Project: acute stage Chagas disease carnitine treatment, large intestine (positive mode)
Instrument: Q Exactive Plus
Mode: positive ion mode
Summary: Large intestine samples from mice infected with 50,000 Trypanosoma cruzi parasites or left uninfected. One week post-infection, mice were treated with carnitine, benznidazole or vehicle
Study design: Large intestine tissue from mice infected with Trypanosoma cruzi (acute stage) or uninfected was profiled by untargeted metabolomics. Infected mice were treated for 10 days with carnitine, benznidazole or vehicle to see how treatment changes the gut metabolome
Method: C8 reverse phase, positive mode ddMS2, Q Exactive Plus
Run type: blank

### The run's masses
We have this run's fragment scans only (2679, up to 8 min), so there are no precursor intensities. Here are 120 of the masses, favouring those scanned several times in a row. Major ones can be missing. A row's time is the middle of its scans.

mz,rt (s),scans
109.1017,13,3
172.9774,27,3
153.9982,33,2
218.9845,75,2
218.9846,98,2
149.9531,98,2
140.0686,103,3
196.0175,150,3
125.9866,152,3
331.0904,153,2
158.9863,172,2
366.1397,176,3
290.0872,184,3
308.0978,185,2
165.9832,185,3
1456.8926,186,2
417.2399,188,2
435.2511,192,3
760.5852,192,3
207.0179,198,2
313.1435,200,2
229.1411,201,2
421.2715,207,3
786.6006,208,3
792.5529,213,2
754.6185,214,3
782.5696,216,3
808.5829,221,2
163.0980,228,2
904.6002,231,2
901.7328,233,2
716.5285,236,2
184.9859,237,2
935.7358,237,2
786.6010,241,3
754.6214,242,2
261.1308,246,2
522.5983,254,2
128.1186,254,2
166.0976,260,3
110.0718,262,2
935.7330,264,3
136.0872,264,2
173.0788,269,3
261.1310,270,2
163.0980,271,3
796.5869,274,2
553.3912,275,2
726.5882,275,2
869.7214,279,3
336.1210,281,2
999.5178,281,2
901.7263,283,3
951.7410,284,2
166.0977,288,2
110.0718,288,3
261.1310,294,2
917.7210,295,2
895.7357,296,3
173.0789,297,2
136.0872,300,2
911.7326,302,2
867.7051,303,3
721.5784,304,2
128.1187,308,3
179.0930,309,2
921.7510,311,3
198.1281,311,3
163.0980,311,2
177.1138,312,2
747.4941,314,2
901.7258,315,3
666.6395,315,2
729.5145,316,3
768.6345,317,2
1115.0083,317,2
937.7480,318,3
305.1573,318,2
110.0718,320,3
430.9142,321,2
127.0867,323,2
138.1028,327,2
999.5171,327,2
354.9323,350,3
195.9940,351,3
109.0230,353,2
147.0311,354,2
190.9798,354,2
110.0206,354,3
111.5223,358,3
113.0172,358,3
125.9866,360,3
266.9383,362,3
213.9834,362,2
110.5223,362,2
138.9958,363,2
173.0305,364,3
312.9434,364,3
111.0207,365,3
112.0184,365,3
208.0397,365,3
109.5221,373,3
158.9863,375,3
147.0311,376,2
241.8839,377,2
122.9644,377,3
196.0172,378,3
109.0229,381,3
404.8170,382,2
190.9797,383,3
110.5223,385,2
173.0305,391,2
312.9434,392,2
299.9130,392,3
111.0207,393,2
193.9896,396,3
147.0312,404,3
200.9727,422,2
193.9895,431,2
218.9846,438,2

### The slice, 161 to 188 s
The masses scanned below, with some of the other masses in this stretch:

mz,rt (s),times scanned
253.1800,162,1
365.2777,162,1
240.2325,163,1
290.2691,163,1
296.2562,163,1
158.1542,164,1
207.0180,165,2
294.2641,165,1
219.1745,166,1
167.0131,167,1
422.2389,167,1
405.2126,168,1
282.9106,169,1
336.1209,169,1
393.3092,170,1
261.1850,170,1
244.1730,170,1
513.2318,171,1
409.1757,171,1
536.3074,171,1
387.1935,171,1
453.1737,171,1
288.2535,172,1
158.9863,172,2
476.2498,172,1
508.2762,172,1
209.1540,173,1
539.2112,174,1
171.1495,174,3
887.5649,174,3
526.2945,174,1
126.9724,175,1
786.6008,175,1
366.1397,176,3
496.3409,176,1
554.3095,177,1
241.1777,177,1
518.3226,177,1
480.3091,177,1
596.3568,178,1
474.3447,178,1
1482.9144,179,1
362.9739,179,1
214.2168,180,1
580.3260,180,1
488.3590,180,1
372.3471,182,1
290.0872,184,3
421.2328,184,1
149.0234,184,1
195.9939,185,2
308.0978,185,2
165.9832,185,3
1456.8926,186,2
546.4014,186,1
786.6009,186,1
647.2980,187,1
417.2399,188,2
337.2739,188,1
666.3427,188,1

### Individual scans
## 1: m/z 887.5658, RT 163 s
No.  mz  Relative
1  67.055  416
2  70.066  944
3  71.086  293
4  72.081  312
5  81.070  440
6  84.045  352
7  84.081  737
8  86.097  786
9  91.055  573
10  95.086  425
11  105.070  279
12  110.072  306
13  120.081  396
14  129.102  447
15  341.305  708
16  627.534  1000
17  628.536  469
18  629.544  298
Low-mass fragments fit 120.081 C8H10N+, 110.072 C5H8N3+, 105.070 C8H9+, 95.086 C7H11+, 91.055 C7H7+, 86.097 C5H12N+, 84.081 C5H10N+, 84.045 C4H6NO+, 81.070 C6H9+, 72.081 C4H10N+, 71.086 C5H11+, 70.066 C4H8N+, 67.055 C5H7+.

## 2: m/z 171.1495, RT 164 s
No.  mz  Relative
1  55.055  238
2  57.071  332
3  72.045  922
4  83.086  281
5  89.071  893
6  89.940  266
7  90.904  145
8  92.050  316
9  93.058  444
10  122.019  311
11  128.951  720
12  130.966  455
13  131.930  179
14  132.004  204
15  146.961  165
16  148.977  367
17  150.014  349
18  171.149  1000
The ion is C9H19N2O+. This scan alone may not settle the call.

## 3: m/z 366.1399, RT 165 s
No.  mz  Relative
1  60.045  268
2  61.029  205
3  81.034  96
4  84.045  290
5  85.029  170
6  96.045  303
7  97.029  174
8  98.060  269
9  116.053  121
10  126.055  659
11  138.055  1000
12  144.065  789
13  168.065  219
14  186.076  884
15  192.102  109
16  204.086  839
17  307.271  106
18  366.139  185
The ion is C14H24NO10+. Likely class: Organooxygen compounds.
Assigned peaks: m/z 60.045 C2H6NO+ | m/z 61.029 C2H5O2+ | m/z 81.034 C5H5O+ | m/z 84.045 C4H6NO+ | m/z 85.029 C4H5O2+ | m/z 96.045 C5H6NO+ | m/z 97.029 C5H5O2+ | m/z 98.060 C5H8NO+ | m/z 126.055 C6H8NO2+ | m/z 138.055 C7H8NO2+ | m/z 144.065 C6H10NO3+ | m/z 168.065 C8H10NO3+ | m/z 186.076 C8H12NO4+ | m/z 192.102 C11H14NO2+ | m/z 204.086 C8H14NO5+ | m/z 366.139 C14H24NO10+ precursor

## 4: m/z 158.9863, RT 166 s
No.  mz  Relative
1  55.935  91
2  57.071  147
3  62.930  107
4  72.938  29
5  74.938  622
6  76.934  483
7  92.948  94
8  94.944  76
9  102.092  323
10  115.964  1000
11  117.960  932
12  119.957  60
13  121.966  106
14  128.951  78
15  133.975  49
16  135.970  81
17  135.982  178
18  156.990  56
Reads as inorganic or metal-containing ion.

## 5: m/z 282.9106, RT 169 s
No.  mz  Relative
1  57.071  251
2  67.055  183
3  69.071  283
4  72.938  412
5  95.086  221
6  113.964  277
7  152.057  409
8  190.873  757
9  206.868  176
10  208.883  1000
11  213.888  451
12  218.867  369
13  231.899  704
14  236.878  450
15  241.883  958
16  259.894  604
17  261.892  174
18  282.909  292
Reads as inorganic or metal-containing ion.

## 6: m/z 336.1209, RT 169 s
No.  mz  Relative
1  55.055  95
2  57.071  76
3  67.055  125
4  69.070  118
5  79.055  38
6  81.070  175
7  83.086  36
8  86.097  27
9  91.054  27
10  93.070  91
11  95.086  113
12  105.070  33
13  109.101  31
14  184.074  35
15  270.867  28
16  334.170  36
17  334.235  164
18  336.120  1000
Likely Coumarin 314, CCOC(=O)c1cc2cc3c4c(c2oc1=O)CCCN4CCC3 (C18H19NO4, [M+Na]+). Another ion of the same compound would help confirm this.
Assigned peaks: m/z 55.055 C4H7+ | m/z 57.071 C4H9+ | m/z 67.055 C5H7+ | m/z 69.070 C5H9+ | m/z 79.055 C6H7+ | m/z 81.070 C6H9+ | m/z 83.086 C6H11+ | m/z 86.097 C5H12N+ | m/z 91.054 C7H7+ benzyl/tropylium | m/z 93.070 C7H9+ | m/z 95.086 C7H11+ | m/z 105.070 C8H9+ | m/z 109.101 C8H13+ | m/z 336.120 C18H19NNaO4+ precursor

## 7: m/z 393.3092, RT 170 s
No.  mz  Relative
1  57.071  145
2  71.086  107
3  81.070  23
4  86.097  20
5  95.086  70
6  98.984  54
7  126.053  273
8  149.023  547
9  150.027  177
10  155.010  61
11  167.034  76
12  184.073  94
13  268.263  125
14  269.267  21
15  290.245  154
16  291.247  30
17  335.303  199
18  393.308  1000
Tentative composition C21H42N2NaO3+. Another ion of the same compound would help confirm this.
Assigned peaks: m/z 57.071 C4H9+ | m/z 71.086 C5H11+ | m/z 81.070 C6H9+ | m/z 95.086 C7H11+ | m/z 126.053 C4H9NNaO2+ | m/z 290.245 C17H33NNaO+ | m/z 335.303 C19H40N2NaO+ (C2H2O2 lost) | m/z 393.308 C21H42N2NaO3+ precursor

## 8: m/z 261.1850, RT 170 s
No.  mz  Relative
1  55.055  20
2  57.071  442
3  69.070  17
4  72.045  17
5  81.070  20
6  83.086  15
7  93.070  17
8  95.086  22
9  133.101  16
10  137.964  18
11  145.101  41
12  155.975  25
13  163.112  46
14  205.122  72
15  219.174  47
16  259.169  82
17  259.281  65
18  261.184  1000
Ion C17H25O2+, likely [M+H]+ of C17H24O2; structure open.
Assigned peaks: m/z 55.055 C4H7+ | m/z 57.071 C4H9+ | m/z 81.070 C6H9+ | m/z 95.086 C7H11+ | m/z 145.101 C11H13+ | m/z 163.112 C11H15O+ (C6H10O lost) | m/z 205.122 C13H17O2+ (C4H8 lost) | m/z 219.174 C15H23O+ (C2H2O lost) | m/z 261.184 C17H25O2+ precursor

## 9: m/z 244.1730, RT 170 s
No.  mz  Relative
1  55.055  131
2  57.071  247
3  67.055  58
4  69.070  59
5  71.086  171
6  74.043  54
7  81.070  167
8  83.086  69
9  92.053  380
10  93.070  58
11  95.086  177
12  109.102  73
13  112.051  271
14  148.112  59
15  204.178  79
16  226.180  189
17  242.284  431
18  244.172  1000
Low-mass fragments fit 109.102 C8H13+, 95.086 C7H11+, 83.086 C6H11+, 81.070 C6H9+, 71.086 C5H11+, 69.070 C5H9+, 67.055 C5H7+, 57.071 C4H9+, 55.055 C4H7+.

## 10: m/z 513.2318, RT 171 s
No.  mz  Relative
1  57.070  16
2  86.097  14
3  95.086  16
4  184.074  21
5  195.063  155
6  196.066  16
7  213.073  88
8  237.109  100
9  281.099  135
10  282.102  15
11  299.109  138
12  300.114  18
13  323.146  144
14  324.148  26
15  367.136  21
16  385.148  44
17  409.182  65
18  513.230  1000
Ion C23H38NaO11+, likely [M+Na]+ of C23H38O11; structure open. Another ion of the same compound would help confirm this.
Assigned peaks: m/z 57.070 C4H9+ | m/z 95.086 C7H11+ | m/z 195.063 C8H12NaO4+ | m/z 213.073 C8H14NaO5+ | m/z 237.109 C11H18NaO4+ | m/z 281.099 C12H18NaO6+ | m/z 323.146 C15H24NaO6+ | m/z 367.136 C16H24NaO8+ | m/z 385.148 C16H26NaO9+ | m/z 409.182 C19H30NaO8+ | m/z 513.230 C23H38NaO11+ precursor

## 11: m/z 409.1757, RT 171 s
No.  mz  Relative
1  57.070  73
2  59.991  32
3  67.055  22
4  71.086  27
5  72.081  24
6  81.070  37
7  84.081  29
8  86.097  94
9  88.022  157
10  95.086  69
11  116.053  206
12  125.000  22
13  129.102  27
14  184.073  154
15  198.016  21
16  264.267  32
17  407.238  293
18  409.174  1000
Low-mass fragments fit 129.102 C6H13N2O+, 95.086 C7H11+, 86.097 C5H12N+, 84.081 C5H10N+, 81.070 C6H9+, 72.081 C4H10N+, 71.086 C5H11+, 67.055 C5H7+, 57.070 C4H9+.

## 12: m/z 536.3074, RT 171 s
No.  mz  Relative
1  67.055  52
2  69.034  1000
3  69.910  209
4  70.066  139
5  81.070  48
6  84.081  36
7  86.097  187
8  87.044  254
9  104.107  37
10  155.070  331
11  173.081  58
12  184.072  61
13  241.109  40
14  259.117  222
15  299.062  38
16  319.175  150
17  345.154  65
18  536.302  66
Tentative composition C25H46NO11+.
Assigned peaks: m/z 67.055 C5H7+ | m/z 69.034 C4H5O+ | m/z 70.066 C4H8N+ | m/z 81.070 C6H9+ | m/z 86.097 C5H12N+ | m/z 87.044 C4H7O2+ | m/z 155.070 C8H11O3+ | m/z 173.081 C8H13O4+ | m/z 319.175 C15H27O7+ | m/z 536.302 C25H46NO11+ precursor

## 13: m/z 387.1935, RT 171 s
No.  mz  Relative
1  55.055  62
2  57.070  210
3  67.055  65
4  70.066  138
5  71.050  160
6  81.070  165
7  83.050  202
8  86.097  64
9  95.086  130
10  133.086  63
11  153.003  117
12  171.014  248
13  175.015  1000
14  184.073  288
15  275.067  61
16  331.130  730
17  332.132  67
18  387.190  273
Mass differences fit C4H8 to 331.130. Low-mass fragments fit 133.086 C6H13O3+, 95.086 C7H11+, 86.097 C5H12N+, 83.050 C5H7O+, 81.070 C6H9+, 71.050 C4H7O+, 70.066 C4H8N+, 67.055 C5H7+, 57.070 C4H9+, 55.055 C4H7+.

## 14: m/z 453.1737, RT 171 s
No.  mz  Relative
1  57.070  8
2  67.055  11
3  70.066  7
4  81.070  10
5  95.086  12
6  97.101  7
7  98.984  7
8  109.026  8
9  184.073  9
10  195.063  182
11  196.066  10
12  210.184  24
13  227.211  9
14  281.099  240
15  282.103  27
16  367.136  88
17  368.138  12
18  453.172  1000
[M+Na]+ of C20H30O10; best candidate, uncertain: CC1CC(=O)OC(C)CC(=O)OC(C)CC(=O)OC(C)CC(=O)OC(C)CC(=O)O1. Likely class: Carboxylic acids and derivatives.
Structure candidates for C20H30O10 [M+Na]+, most likely first: CC1CC(=O)OC(C)CC(=O)OC(C)CC(=O)OC(C)CC(=O)OC(C)CC(=O)O1 (0.50) | CCC1OC(=O)C(CC)OC(=O)C(CC)OC(=O)C(CC)OC(=O)C(CC)OC1=O (0.04) | other (0.46)
Assigned peaks: m/z 67.055 C5H7+ | m/z 81.070 C6H9+ | m/z 95.086 C7H11+ | m/z 195.063 C8H12NaO4+ | m/z 281.099 C12H18NaO6+ | m/z 367.136 C16H24NaO8+ (C4H6O2 lost) | m/z 453.172 C20H30NaO10+ precursor

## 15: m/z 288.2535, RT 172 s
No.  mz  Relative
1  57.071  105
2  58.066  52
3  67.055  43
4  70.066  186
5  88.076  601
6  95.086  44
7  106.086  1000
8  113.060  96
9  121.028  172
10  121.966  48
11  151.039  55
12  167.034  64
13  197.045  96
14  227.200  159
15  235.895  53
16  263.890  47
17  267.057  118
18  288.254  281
[M+H]+ of C16H33NO3. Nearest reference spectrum Lauryl diethanolamide, CCCCCCCCCCCC(=O)N(CCO)CCO; the fit is partial, so an isomer is as likely. The spectrum does not place double bonds or branches. Compound class: Fatty Acyls.
Assigned peaks: m/z 57.071 C4H9+ | m/z 67.055 C5H7+ | m/z 70.066 C4H8N+ | m/z 88.076 C4H10NO+ | m/z 95.086 C7H11+ | m/z 106.086 C4H12NO2+ | m/z 227.200 C14H27O2+ (C2H7NO lost) | m/z 288.254 C16H34NO3+ precursor

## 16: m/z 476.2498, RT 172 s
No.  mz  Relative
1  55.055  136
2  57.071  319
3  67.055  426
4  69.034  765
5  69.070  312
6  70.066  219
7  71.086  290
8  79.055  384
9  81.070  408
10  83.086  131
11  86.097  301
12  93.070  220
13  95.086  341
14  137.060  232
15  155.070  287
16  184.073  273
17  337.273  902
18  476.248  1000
Tentative formulas, best first: C22H38NO10+, score 0.89. Assuming C22H38NO10+: assigned product ions: 155.070 C8H11O3+, 137.060 C8H9O2+, 95.086 C7H11+, 93.070 C7H9+, 83.086 C6H11+, 81.070 C6H9+, 79.055 C6H7+, 71.086 C5H11+, 69.070 C5H9+, 69.034 C4H5O+, 67.055 C5H7+, 57.071 C4H9+, 55.055 C4H7+.

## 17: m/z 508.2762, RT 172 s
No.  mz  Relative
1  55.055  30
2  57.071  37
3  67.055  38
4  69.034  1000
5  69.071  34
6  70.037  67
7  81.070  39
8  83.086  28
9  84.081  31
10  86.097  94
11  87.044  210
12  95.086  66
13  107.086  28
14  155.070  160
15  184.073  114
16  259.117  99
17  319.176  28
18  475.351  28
Elutes with scan 10, and together they fit one molecule, C23H38O11, as [M+Na]+ there and [M+NH4]+ here. That would make the ion C23H42NO11+.
Structure candidates for C23H38O11 [M+NH4]+, most likely first: CC(O)CC(=O)OC(C)CC(=O)OC(C)CC(=O)OC(C)CC(=O)OC(C)CC(=O)OC(C)C (in silico) (0.17) | other (0.83)
Assigned peaks: m/z 69.034 C4H5O+ | m/z 87.044 C4H7O2+ | m/z 95.086 C7H11+ | m/z 155.070 C8H11O3+ | m/z 259.117 C12H19O6+

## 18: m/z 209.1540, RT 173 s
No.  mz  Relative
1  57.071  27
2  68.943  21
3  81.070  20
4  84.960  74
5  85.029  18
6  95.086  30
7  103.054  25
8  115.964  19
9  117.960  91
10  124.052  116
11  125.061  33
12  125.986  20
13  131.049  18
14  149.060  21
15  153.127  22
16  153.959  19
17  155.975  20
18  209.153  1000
Tentative composition C13H21O2+.
Assigned peaks: m/z 57.071 C4H9+ | m/z 81.070 C6H9+ | m/z 85.029 C4H5O2+ | m/z 95.086 C7H11+ | m/z 103.054 C8H7+ | m/z 124.052 C7H8O2+• | m/z 125.061 C7H9O2+ (C6H12 lost) | m/z 153.127 C10H17O+ (C3H4O lost) | m/z 209.153 C13H21O2+ precursor

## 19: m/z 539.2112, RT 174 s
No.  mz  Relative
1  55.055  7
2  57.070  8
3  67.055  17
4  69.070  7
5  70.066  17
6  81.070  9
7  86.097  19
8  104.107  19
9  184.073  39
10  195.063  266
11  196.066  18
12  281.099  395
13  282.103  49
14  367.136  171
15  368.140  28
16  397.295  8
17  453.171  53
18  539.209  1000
The ion is C24H36NaO12+.
Assigned peaks: m/z 67.055 C5H7+ | m/z 195.063 C8H12NaO4+ | m/z 281.099 C12H18NaO6+ | m/z 367.136 C16H24NaO8+ | m/z 539.209 C24H36NaO12+ precursor

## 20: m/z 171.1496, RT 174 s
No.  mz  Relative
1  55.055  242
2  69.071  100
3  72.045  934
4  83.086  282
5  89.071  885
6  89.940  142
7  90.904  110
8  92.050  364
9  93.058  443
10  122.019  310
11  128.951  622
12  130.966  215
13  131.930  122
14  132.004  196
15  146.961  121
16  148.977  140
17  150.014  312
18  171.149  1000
Ion C9H19N2O+, likely [M+H]+ of C9H18N2O; structure open.
Assigned peaks: m/z 55.055 C4H7+ | m/z 69.071 C5H9+ | m/z 72.045 C3H6NO+ (C6H13N lost) | m/z 83.086 C6H11+ (C3H8N2O lost) | m/z 89.071 C3H9N2O+ (C6H10 lost) | m/z 92.050 C6H6N+ | m/z 93.058 C6H7N+• | m/z 171.149 C9H19N2O+ precursor

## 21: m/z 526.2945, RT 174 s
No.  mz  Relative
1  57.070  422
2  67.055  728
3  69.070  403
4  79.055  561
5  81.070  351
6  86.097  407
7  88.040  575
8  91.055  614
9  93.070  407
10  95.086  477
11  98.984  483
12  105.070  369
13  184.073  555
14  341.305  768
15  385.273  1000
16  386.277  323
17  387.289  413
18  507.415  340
The ion is C27H45NO7P+. Likely class: Glycerophospholipids.
Assigned peaks: m/z 57.070 C4H9+ | m/z 67.055 C5H7+ | m/z 69.070 C5H9+ | m/z 79.055 C6H7+ | m/z 81.070 C6H9+ | m/z 86.097 C5H12N+ | m/z 88.040 C3H6NO2+ | m/z 91.055 C7H7+ | m/z 93.070 C7H9+ | m/z 95.086 C7H11+ | m/z 98.984 H4O4P+ | m/z 105.070 C8H9+ | m/z 184.073 C5H15NO4P+ | m/z 341.305 C21H41O3+ | m/z 385.273 C25H37O3+ | m/z 387.289 C25H39O3+

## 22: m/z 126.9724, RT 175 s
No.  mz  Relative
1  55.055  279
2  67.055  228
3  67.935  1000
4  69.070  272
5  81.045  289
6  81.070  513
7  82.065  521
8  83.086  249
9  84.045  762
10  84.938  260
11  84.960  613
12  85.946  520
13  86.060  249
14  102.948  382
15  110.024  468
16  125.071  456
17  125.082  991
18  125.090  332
No confident match or formula.

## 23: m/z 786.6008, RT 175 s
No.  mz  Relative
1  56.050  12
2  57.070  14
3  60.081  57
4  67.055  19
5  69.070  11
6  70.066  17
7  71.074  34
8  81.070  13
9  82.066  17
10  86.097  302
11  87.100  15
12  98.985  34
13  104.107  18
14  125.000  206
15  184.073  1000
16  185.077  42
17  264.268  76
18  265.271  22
Fragments are those of a phosphatidylcholine. Mass fits PC 36:2, C44H84NO8P, as [M+H]+. Sum composition; the individual chains are not resolved.
Assigned peaks: m/z 60.081 C3H10N+ | m/z 86.097 C5H12N+ | m/z 125.000 C2H6O4P+ | m/z 184.073 C5H15NO4P+ | m/z 264.268 C18H34N+

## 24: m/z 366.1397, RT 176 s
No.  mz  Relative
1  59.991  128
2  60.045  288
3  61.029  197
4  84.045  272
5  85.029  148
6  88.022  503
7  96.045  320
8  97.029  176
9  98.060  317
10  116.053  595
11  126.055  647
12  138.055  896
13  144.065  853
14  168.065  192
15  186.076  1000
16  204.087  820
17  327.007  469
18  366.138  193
The ion is C14H24NO10+. Likely class: Organooxygen compounds.
Assigned peaks: m/z 60.045 C2H6NO+ | m/z 61.029 C2H5O2+ | m/z 84.045 C4H6NO+ | m/z 85.029 C4H5O2+ | m/z 96.045 C5H6NO+ | m/z 97.029 C5H5O2+ | m/z 98.060 C5H8NO+ | m/z 126.055 C6H8NO2+ | m/z 138.055 C7H8NO2+ | m/z 144.065 C6H10NO3+ | m/z 168.065 C8H10NO3+ | m/z 186.076 C8H12NO4+ | m/z 204.087 C8H14NO5+ | m/z 366.138 C14H24NO10+ precursor

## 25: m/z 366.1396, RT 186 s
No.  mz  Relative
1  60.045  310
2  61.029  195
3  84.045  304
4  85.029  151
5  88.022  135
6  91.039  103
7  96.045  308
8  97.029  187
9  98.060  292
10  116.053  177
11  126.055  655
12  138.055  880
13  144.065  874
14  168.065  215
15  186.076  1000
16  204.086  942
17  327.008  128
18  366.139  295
The ion is C14H24NO10+. Likely class: Organooxygen compounds.
Assigned peaks: m/z 60.045 C2H6NO+ | m/z 61.029 C2H5O2+ | m/z 84.045 C4H6NO+ | m/z 85.029 C4H5O2+ | m/z 91.039 C3H7O3+ | m/z 96.045 C5H6NO+ | m/z 97.029 C5H5O2+ | m/z 98.060 C5H8NO+ | m/z 126.055 C6H8NO2+ | m/z 138.055 C7H8NO2+ | m/z 144.065 C6H10NO3+ | m/z 168.065 C8H10NO3+ | m/z 186.076 C8H12NO4+ | m/z 204.086 C8H14NO5+ | m/z 366.139 C14H24NO10+ precursor

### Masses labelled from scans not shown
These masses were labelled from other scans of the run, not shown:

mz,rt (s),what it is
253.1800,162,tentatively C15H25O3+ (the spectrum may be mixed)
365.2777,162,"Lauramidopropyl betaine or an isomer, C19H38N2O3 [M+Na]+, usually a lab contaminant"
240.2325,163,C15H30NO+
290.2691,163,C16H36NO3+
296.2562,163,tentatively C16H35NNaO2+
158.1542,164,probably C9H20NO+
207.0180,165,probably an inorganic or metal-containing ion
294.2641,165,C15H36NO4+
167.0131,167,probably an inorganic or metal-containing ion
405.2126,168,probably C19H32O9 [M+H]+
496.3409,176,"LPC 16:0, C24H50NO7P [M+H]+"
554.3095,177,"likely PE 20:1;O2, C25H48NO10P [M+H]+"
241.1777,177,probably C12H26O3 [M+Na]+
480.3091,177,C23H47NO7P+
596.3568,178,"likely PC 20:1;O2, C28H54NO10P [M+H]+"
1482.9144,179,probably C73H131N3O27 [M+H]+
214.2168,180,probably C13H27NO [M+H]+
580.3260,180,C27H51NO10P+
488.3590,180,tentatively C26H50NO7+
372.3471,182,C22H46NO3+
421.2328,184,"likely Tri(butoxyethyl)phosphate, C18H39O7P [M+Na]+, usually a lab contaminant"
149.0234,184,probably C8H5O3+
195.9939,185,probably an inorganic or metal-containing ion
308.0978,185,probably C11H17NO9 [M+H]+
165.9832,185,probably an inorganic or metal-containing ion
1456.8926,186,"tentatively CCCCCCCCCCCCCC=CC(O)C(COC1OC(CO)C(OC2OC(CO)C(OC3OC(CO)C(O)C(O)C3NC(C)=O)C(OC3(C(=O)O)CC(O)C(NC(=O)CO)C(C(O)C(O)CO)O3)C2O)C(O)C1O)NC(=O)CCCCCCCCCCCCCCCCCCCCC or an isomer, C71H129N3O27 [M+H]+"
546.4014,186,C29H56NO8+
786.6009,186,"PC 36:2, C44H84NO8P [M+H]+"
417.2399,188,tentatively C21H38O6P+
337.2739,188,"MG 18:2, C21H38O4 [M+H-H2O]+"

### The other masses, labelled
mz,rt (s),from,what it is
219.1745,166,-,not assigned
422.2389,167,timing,probably [M+NH4]+ of the molecule that gives 405.2126 (C19H32O9)
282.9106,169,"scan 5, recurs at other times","probably an inorganic or metal-containing ion (perhaps background, or a peak's tail)"
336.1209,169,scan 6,"likely Coumarin 314, C18H19NO4 [M+Na]+, usually a lab contaminant"
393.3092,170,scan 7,tentatively C21H42N2NaO3+
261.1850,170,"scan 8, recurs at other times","probably C17H24O2 [M+H]+ (perhaps background, or a peak's tail)"
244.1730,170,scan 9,not assigned
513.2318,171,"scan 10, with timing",probably [M+Na]+ of the molecule that gives 508.2762 (C23H38O11)
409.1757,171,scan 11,not assigned
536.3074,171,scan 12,tentatively C25H46NO11+
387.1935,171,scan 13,not assigned
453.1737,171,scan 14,"tentatively CC1CC(=O)OC(C)CC(=O)OC(C)CC(=O)OC(C)CC(=O)OC(C)CC(=O)O1, C20H30O10 [M+Na]+, usually a lab contaminant"
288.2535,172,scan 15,"tentatively Lauryl diethanolamide or an isomer, C16H33NO3 [M+H]+, usually a lab contaminant"
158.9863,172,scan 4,probably an inorganic or metal-containing ion
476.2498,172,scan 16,not assigned
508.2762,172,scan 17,probably C23H38O11 [M+NH4]+
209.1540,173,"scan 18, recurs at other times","tentatively C13H21O2+ (perhaps background, or a peak's tail)"
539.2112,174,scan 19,C24H36NaO12+
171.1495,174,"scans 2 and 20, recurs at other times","probably C9H18N2O [M+H]+ (perhaps background, or a peak's tail)"
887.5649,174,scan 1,not assigned
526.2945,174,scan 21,C27H45NO7P+
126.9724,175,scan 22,not assigned
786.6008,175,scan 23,"PC 36:2, C44H84NO8P [M+H]+"
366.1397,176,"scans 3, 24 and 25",C14H24NO10+
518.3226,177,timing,probably [M+Na]+ of the molecule that gives 496.3409 (LPC 16:0)
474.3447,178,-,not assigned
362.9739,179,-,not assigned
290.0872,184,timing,probably [M+H-H2O]+ of the molecule that gives 308.0978 (C11H17NO9)
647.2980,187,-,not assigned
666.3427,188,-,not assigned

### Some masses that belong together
- At 168 s, 2 masses probably come from one molecule, C19H32O9: 405.2126 [M+H]+ and 422.2389 [M+NH4]+.
- At 172 s, 2 masses probably come from one molecule, C23H38O11: 508.2762 [M+NH4]+ and 513.2318 [M+Na]+.
- At 176 s, 2 masses probably come from one molecule, LPC 16:0 (C24H50NO7P): 496.3409 [M+H]+ and 518.3226 [M+Na]+.
- At 185 s, 2 masses probably come from one molecule, C11H17NO9: 308.0978 [M+H]+ and 290.0872 [M+H-H2O]+.